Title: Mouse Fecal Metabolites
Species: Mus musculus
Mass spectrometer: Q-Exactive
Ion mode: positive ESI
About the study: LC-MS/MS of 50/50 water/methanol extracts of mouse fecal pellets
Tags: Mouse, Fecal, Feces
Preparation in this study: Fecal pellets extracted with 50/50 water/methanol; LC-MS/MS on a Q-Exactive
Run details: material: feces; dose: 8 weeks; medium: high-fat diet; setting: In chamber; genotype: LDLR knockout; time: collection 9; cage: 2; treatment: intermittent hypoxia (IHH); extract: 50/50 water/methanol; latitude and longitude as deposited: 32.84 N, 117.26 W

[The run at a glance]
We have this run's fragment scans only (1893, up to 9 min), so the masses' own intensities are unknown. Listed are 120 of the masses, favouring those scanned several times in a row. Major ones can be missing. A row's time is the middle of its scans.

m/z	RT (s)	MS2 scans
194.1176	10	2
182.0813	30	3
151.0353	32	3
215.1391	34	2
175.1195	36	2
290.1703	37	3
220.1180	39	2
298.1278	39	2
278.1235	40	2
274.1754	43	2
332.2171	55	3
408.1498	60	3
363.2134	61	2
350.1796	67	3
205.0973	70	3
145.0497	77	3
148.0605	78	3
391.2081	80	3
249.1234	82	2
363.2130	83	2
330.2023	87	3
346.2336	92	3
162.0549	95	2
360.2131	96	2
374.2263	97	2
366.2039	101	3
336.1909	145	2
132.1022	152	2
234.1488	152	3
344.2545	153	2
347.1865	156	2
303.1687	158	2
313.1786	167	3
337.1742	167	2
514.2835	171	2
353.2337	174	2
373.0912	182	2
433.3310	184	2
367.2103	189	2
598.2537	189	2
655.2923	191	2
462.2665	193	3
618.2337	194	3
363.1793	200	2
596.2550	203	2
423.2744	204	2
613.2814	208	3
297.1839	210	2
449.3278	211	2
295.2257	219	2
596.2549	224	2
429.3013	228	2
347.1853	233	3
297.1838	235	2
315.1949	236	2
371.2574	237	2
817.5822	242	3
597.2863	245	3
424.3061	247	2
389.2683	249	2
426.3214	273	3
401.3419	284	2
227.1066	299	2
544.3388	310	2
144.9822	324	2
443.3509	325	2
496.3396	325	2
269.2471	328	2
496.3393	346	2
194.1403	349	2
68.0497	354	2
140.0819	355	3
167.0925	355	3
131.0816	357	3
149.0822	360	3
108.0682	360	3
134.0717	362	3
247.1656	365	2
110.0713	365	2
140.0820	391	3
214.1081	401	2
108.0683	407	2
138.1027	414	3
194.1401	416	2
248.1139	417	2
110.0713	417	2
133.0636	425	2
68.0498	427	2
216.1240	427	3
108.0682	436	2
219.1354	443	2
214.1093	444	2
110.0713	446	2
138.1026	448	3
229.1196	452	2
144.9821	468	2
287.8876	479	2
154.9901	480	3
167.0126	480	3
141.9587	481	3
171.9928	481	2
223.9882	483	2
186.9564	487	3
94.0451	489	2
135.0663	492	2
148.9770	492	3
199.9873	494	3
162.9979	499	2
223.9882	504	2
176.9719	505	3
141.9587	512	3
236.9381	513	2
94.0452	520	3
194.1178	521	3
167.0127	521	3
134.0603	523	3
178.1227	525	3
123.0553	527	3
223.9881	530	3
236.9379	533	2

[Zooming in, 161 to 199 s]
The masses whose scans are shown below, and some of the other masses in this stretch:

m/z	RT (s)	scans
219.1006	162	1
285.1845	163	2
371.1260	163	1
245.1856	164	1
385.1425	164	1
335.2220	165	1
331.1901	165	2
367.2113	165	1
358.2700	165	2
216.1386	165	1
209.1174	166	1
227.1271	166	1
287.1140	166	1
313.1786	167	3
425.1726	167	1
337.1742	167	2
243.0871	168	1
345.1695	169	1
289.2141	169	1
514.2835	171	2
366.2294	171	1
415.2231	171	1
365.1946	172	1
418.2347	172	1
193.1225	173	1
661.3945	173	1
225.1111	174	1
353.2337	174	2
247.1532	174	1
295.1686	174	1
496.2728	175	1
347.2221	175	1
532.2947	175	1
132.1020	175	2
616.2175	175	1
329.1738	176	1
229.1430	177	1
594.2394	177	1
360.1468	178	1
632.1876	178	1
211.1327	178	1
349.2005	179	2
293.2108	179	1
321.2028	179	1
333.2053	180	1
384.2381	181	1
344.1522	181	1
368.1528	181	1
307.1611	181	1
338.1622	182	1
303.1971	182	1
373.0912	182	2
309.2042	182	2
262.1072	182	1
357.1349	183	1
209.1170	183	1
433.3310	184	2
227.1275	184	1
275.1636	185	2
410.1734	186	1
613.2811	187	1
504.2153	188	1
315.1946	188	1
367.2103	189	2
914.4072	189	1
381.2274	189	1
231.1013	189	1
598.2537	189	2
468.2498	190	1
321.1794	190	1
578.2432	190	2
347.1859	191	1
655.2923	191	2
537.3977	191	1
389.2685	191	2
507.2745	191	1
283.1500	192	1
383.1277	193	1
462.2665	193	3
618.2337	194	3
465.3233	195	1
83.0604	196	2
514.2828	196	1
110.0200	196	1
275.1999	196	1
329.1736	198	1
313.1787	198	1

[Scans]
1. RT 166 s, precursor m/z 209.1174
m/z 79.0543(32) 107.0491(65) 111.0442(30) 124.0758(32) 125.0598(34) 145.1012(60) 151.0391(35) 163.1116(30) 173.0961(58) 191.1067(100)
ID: Composition C12H17O3+; not identified further. Confidence 1.00.

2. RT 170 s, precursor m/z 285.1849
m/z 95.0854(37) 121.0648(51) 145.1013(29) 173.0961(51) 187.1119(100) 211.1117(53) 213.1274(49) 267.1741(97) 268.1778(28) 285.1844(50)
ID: Fragments: 267.1741 C19H23O+, 211.1117 C15H15O+, 187.1119 C13H15O+, 173.0961 C12H13O+. The ion is best explained as C19H25O2+.

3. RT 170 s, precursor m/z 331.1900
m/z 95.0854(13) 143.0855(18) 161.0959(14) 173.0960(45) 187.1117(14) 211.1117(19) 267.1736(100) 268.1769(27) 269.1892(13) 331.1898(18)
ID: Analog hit: 7beta,18-Dihydroxykaurenolide | C=C1CC23CC1CCC2C1(C)CCCC2(CO)C(=O)OC(C21)C3O | [M+H]+ | delta -2.0157 | -H2. Likely C20H26O4, observed as [M+H]+. The link is tentative.

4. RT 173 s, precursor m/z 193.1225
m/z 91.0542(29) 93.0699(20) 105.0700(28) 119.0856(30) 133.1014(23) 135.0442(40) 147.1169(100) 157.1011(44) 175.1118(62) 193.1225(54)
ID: Composition C12H17O2+; not identified further. May be an in-source fragment. Confidence 1.00.

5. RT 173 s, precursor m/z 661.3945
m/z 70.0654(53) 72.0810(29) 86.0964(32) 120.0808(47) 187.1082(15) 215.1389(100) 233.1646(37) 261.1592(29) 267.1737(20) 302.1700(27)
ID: Assigned ions: 215.1389 C10H19N2O3+, 70.0654 C4H8N+. Likely formula C33H52N6O8 ([M+H]+, ion C33H53N6O8+). Confidence 0.99. Class: Polypeptides.
Ranked candidates for C33H52N6O8 [M+H]+:
- CC(C)CC(NC(=O)C(N)Cc1ccccc1)C(=O)NC(C(=O)NC(CO)C(=O)N1CCCC1C(=O)NC(C(=O)O)C(C)C)C(C)C (in silico): 0.14
- something else: 0.86

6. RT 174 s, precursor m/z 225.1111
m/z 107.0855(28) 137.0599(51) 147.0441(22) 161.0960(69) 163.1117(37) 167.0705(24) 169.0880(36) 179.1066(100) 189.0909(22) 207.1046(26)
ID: Composition C12H17O4+; not identified further. Confidence 0.92.

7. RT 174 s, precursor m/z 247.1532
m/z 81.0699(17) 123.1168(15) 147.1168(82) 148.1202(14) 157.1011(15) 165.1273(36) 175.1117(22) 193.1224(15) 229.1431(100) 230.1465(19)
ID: Fragments: 229.1431 C12H21O4+, 147.1168 C11H15+. Likely formula C12H22O5 ([M+H]+, ion C12H23O5+). Confidence 0.99.

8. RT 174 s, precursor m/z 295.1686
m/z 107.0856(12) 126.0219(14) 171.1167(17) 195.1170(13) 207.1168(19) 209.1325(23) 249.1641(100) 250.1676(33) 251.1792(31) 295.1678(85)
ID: Assigned product ions: 251.1792 C19H23+, 249.1641 C19H21+, 209.1325 C16H17+. Composition C20H23O2+; not identified further. Confidence 0.98.
Ranked candidates for C20H22O2 [M+H]+:
- C=C(C)c1ccc2c(c1)CCC1C3=C(CCC21C)C(=O)OC3: 0.24
- MF-EA-705alpha, C=CC=Cc1cc(C)ccc1C(C)=CC=CC=CCC(=O)O: 0.04
- something else: 0.72

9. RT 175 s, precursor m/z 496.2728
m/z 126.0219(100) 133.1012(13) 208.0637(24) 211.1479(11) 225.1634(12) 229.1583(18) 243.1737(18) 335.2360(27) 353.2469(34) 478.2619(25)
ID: Composition C26H42NO6S+; not identified further. Confidence 1.00. Class: Steroids and steroid derivatives.

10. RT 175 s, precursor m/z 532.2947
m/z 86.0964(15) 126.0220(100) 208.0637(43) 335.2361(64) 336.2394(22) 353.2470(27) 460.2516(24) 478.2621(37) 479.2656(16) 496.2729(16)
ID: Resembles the [M+H]+ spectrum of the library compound (CC(CCC(=O)NCCS(=O)(=O)O)C1CCC2C3C(O)CC4CC(=O)CCC4(C)C3CC(O)C12C, m/z 514.2833); the precursor differs by +H2O. Ion formula C26H46NO8S+. The formula is firmer than the structure.

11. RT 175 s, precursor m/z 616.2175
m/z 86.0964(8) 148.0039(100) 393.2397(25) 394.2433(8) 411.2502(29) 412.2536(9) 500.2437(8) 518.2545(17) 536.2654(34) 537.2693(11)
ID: Likely formula C26H43NO10S2 ([M+Na]+, ion C26H43NNaO10S2+). Confidence 0.99. Class: Steroids and steroid derivatives.
Ranked candidates for C26H43NO10S2 [M+Na]+:
- CC(CCC(=O)NCCS(=O)(=O)O)C1CCC2C3C(=O)CC4CC(OS(=O)(=O)O)CCC4(C)C3CC(O)C12C (in silico): 0.07
- CC(CCC(=O)NCCS(=O)(=O)O)C1CCC2C3C(OS(=O)(=O)O)CC4CC(=O)CCC4(C)C3CC(O)C12C (in silico): 0.04
- something else: 0.89

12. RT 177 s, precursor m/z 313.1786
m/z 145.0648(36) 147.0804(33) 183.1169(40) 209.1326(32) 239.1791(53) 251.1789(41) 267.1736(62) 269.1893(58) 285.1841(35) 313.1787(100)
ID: Composition C20H25O3+; not identified further. Confidence 0.99.

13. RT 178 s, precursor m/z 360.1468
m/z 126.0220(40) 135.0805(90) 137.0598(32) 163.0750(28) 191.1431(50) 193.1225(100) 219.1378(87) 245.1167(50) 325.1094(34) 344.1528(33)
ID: Precursor loses H2O + NH3 to 325.1094. Likely formula C16H25NO6S ([M+H]+, ion C16H26NO6S+). A better scan would help confirm this. Confidence 0.78.
Ranked candidates for C16H25NO6S [M+H]+:
- COc1cc(CCCCCCC(=O)NCCS(=O)(=O)O)ccc1O (in silico): 0.14
- something else: 0.86

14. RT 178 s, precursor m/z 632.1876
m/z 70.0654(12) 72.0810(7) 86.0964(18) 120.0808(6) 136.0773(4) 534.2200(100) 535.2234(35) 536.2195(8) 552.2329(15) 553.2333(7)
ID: Appears at about the same time as scan 11, and together they fit one molecule, C26H43NO10S2, as [M+Na]+ there and [M+K]+ here. Without that clue: Precursor loses SO3 to 552.2329. Low-mass fragments fit 120.0808 C8H10N+, 86.0964 C5H12N+, 72.0810 C4H10N+, 70.0654 C4H8N+.

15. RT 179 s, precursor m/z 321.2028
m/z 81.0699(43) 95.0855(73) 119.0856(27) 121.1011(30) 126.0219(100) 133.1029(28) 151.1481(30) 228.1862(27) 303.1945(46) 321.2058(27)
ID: Low-mass fragments fit 151.1481 C11H19+, 121.1011 C9H13+, 119.0856 C9H11+, 95.0855 C7H11+, 81.0699 C6H9+.

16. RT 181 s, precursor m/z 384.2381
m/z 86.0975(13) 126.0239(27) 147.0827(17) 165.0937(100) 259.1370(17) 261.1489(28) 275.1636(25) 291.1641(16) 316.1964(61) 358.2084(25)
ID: Ion formula probably C20H34NO6+. A better scan would help confirm this. Some main peaks are unassigned, so the spectrum may be mixed.

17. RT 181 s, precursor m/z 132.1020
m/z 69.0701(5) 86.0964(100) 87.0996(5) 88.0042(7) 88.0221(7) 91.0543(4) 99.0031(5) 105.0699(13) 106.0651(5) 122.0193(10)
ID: Likely formula C6H13NO2 ([M+H]+, ion C6H14NO2+). Confidence 0.94. Class: Carboxylic acids and derivatives.
Ranked candidates for C6H13NO2 [M+H]+:
- Leucine, CC(C)CC(N)C(=O)O: 0.24
- Isoleucine, CCC(C)C(N)C(=O)O: 0.08
- Norleucine, CCCCC(N)C(=O)O: 0.03
- something else: 0.65

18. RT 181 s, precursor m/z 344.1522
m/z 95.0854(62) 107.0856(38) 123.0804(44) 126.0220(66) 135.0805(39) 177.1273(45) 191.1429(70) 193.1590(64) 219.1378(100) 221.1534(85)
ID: Likely formula C16H25NO5S ([M+H]+, ion C16H26NO5S+). Confidence 0.77.

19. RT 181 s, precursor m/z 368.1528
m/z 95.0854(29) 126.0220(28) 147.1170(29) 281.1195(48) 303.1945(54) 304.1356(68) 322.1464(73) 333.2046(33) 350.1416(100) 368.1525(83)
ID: Precursor loses H2O to 350.1416, CH2O2 to 322.1464, CH2O2 + H2O to 304.1356. Ion formula probably C18H26NO5S+. Confidence 0.78.

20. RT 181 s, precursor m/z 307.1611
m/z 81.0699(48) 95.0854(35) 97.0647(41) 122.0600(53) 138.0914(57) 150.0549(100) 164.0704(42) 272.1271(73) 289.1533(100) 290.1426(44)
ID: Low-mass fragments fit 95.0854 C7H11+, 81.0699 C6H9+.

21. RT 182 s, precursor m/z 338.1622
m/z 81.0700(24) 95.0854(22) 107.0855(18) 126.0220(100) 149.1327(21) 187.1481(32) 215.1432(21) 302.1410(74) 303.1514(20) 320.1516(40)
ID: Precursor loses H2O to 320.1516, 2 H2O to 302.1410. Likely formula C14H27NO6S ([M+H]+, ion C14H28NO6S+). A better scan would help confirm this. Confidence 0.86.
Ranked candidates for C14H27NO6S [M+H]+:
- O=C(O)CCCCCCCCCCC(=O)NCCS(=O)(=O)O (in silico): 0.14
- something else: 0.86

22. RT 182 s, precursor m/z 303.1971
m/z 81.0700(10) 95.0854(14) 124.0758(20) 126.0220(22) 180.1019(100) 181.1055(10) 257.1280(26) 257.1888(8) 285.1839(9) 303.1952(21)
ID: Peaks explained: 95.0854 C7H11+, 81.0700 C6H9+. Ion formula probably C19H27O3+. Some main peaks are unassigned, so the spectrum may be mixed.

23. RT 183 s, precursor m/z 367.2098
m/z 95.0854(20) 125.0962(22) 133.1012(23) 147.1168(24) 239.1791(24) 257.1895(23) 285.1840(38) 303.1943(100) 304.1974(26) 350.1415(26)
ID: Precursor loses CH2O2 + H2O to 303.1943. Likely formula C20H30O6 ([M+H]+, ion C20H31O6+). Confidence 0.84.

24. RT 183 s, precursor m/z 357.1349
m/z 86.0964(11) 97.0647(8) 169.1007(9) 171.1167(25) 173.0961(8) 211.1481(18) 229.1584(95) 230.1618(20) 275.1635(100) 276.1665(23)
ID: Low-mass fragments fit 171.1167 C13H15+, 169.1007 C13H13+, 86.0964 C5H12N+.

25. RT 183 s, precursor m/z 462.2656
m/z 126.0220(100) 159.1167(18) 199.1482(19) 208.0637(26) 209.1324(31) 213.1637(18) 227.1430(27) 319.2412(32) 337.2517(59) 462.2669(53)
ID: Ion formula probably C26H40NO4S+. Confidence 0.64.

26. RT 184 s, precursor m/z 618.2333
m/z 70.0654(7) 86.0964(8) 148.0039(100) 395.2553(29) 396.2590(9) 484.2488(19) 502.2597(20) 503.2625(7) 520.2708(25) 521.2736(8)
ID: [M+Na]+ of C26H45NO10S2; a weak lead is 3-Sulfocholyltaurine, CC(CCC(=O)NCCS(=O)(=O)O)C1CCC2C3C(O)CC4CC(OS(=O)(=O)O)CCC4(C)C3CC(O)C12C or something close to it. Confidence 0.52. Class: Steroids and steroid derivatives.
Ranked candidates for C26H45NO10S2 [M+Na]+:
- 3-Sulfocholyltaurine, CC(CCC(=O)NCCS(=O)(=O)O)C1CCC2C3C(O)CC4CC(OS(=O)(=O)O)CCC4(C)C3CC(O)C12C: 0.14
- CC(CCC(=O)NCCS(=O)(=O)O)C1CCC2C3C(OS(=O)(=O)O)CC4CC(O)CCC4(C)C3CC(O)C12C: 0.09
- CC(CCC(=O)NCCS(=O)(=O)O)C1CCC2C3C(OS(=O)(=O)O)C(O)C4CC(O)CCC4(C)C3CCC12C: 0.07
- something else: 0.70

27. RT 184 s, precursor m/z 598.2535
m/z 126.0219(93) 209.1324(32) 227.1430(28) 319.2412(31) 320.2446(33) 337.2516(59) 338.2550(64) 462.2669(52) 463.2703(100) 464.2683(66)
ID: No annotation.

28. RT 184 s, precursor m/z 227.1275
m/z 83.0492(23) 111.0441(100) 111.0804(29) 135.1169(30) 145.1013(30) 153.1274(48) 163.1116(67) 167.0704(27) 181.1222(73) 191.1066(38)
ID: Composition C12H19O4+; not identified further. Confidence 1.00.

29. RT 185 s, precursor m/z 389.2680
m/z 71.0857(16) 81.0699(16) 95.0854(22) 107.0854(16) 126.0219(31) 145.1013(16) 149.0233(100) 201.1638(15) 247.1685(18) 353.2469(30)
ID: Precursor loses 2 H2O to 353.2469. Likely formula C24H36O4 ([M+H]+, ion C24H37O4+). Confidence 0.79.
Ranked candidates for C24H36O4 [M+H]+:
- 3,12-Diketocholanic acid, CC(CCC(=O)O)C1CCC2C3CCC4CC(=O)CCC4(C)C3CC(=O)C12C: 0.06
- CC(=O)OC1CCC2(C)C(CC=C3C2CCC2(C)C3CCC2C(C)C(=O)O)C1: 0.06
- something else: 0.88

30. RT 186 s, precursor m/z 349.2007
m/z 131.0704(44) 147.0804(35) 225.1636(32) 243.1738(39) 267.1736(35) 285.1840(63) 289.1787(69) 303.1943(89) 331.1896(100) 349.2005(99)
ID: Composition C20H29O5+; not identified further. Confidence 1.00.

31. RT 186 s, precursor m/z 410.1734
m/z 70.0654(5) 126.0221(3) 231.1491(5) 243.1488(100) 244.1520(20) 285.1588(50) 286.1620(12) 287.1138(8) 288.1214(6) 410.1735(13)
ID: Ion formula probably C19H28N3O5S+. Confidence 0.58.

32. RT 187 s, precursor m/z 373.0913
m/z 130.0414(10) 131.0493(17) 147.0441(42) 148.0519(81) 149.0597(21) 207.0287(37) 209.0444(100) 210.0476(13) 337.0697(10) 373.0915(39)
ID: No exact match. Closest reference: Cleomiscosin A, COc1cc(C2Oc3c(OC)cc4ccc(=O)oc4c3OC2CO)ccc1O ([M+H]+ 387.1074), shifted by -14.0157 (-CH2). Likely C19H16O8, observed as [M+H]+. The formula is firmer than the structure.

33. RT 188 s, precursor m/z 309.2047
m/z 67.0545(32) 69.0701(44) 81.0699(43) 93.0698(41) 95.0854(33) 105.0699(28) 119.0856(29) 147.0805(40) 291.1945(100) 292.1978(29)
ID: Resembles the [M+H-2H2O]+ spectrum of FA 18:2;O3 (m/z 293.2111); the precursor differs by +O. Ion formula C18H29O4+. Treat the relationship as a lead only.

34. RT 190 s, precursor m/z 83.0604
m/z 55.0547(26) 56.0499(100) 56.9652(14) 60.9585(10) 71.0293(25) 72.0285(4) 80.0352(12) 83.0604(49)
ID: Likely formula C4H6N2 ([M+H]+, ion C4H7N2+). Confidence 0.95.
Ranked candidates for C4H6N2 [M+H]+:
- Fomepizole, Cc1cn[nH]c1: 0.48
- 4-methylimidazole, Cc1cnc[nH]1: 0.06
- something else: 0.46

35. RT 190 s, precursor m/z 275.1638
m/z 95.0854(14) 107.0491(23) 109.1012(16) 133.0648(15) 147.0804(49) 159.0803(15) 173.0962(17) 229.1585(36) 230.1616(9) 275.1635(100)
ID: Fragment formulas: 229.1585 C16H21O+, 173.0962 C12H13O+, 147.0804 C10H11O+, 107.0491 C7H7O+. Composition C17H23O3+; not identified further. Confidence 1.00. Class: Prenol lipids.

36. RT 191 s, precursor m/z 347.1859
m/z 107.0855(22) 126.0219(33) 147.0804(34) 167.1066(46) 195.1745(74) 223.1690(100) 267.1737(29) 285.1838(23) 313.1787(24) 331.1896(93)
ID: Composition C20H27O5+; not identified further. Confidence 0.98.

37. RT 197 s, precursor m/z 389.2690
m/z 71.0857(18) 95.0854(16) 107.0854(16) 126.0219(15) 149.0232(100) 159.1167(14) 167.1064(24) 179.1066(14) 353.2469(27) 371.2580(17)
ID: Level 4: C24H37O4+.

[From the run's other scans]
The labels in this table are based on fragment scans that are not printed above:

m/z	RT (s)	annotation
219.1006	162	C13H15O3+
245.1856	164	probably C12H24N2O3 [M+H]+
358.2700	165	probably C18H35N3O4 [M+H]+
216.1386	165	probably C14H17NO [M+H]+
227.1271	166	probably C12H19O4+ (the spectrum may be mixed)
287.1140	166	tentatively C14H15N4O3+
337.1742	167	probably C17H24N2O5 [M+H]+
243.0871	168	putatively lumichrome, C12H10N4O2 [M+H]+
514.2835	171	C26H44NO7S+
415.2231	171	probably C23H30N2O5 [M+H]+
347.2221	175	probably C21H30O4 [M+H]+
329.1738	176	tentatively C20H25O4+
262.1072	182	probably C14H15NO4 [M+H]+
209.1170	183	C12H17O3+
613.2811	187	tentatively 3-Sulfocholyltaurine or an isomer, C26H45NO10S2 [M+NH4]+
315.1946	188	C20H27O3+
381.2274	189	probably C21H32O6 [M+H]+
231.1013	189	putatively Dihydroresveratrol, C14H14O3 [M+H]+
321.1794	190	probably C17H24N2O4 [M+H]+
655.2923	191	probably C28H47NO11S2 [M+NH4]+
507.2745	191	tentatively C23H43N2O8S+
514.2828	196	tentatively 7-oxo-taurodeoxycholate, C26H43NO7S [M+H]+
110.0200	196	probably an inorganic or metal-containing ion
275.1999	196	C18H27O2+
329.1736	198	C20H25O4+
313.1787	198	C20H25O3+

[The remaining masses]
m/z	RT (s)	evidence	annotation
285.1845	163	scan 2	C19H25O2+
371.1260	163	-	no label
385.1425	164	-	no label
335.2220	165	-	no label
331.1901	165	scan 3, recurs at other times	probably C20H26O4 [M+H]+ (perhaps background, or a peak's tail)
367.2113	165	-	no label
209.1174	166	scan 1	C12H17O3+
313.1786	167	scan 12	C20H25O3+
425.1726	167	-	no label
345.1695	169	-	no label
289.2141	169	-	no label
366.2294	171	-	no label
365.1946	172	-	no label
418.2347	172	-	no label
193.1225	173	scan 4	C12H17O2+
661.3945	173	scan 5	probably C33H52N6O8 [M+H]+
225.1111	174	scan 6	C12H17O4+
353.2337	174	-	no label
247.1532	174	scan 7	probably C12H22O5 [M+H]+
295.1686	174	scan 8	C20H23O2+
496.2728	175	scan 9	C26H42NO6S+
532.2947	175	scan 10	C26H46NO8S+
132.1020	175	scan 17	probably C6H13NO2 [M+H]+
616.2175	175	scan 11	probably C26H43NO10S2 [M+Na]+
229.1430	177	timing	probably [M+H-H2O]+ of the molecule that gives 247.1532 (C12H22O5)
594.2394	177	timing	probably [M+H]+ of the molecule that gives 616.2175 (C26H43NO10S2)
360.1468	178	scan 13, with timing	probably C16H25NO6S [M+H]+, though it may just be [M+Na]+ of the molecule that gives 338.1622 (C14H27NO6S)
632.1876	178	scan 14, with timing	probably [M+K]+ of the molecule that gives 616.2175 (C26H43NO10S2)
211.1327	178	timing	probably [M+H-2H2O]+ of the molecule that gives 247.1532 (C12H22O5)
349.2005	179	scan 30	C20H29O5+
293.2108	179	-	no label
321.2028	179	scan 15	no label
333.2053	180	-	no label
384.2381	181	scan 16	tentatively C20H34NO6+ (the spectrum may be mixed)
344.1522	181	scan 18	probably C16H25NO5S [M+H]+
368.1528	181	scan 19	tentatively C18H26NO5S+
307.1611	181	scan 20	no label
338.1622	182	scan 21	probably C14H27NO6S [M+H]+
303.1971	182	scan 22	tentatively C19H27O3+ (the spectrum may be mixed)
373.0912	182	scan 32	probably C19H16O8 [M+H]+
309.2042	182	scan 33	C18H29O4+
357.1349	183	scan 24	no label
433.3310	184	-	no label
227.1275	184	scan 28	C12H19O4+
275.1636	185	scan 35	C17H23O3+
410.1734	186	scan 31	tentatively C19H28N3O5S+
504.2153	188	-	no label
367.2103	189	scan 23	probably C20H30O6 [M+H]+
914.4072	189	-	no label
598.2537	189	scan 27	no label
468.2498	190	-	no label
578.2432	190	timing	probably [M+H-H2O]+ of the molecule that gives 613.2811 (tentatively 3-Sulfocholyltaurine or an isomer)
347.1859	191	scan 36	C20H27O5+
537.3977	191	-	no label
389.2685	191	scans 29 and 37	probably C24H36O4 [M+H]+
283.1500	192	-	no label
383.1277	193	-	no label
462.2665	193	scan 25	tentatively C26H40NO4S+
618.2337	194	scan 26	tentatively 3-Sulfocholyltaurine or an isomer, C26H45NO10S2 [M+Na]+
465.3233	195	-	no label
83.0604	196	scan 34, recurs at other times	probably C4H6N2 [M+H]+ (perhaps background, or a peak's tail)

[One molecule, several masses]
- At 174 s, 3 masses probably come from one molecule, C12H22O5: 247.1532 [M+H]+, 229.1430 [M+H-H2O]+ and 211.1327 [M+H-2H2O]+.
- At 175 s, 3 masses probably come from one molecule, C26H43NO10S2: 616.2175 [M+Na]+, 594.2394 [M+H]+ and 632.1876 [M+K]+.
- At 187 s, 2 masses probably come from one molecule, tentatively 3-Sulfocholyltaurine or an isomer (C26H45NO10S2): 613.2811 [M+NH4]+ and 578.2432 [M+H-H2O]+.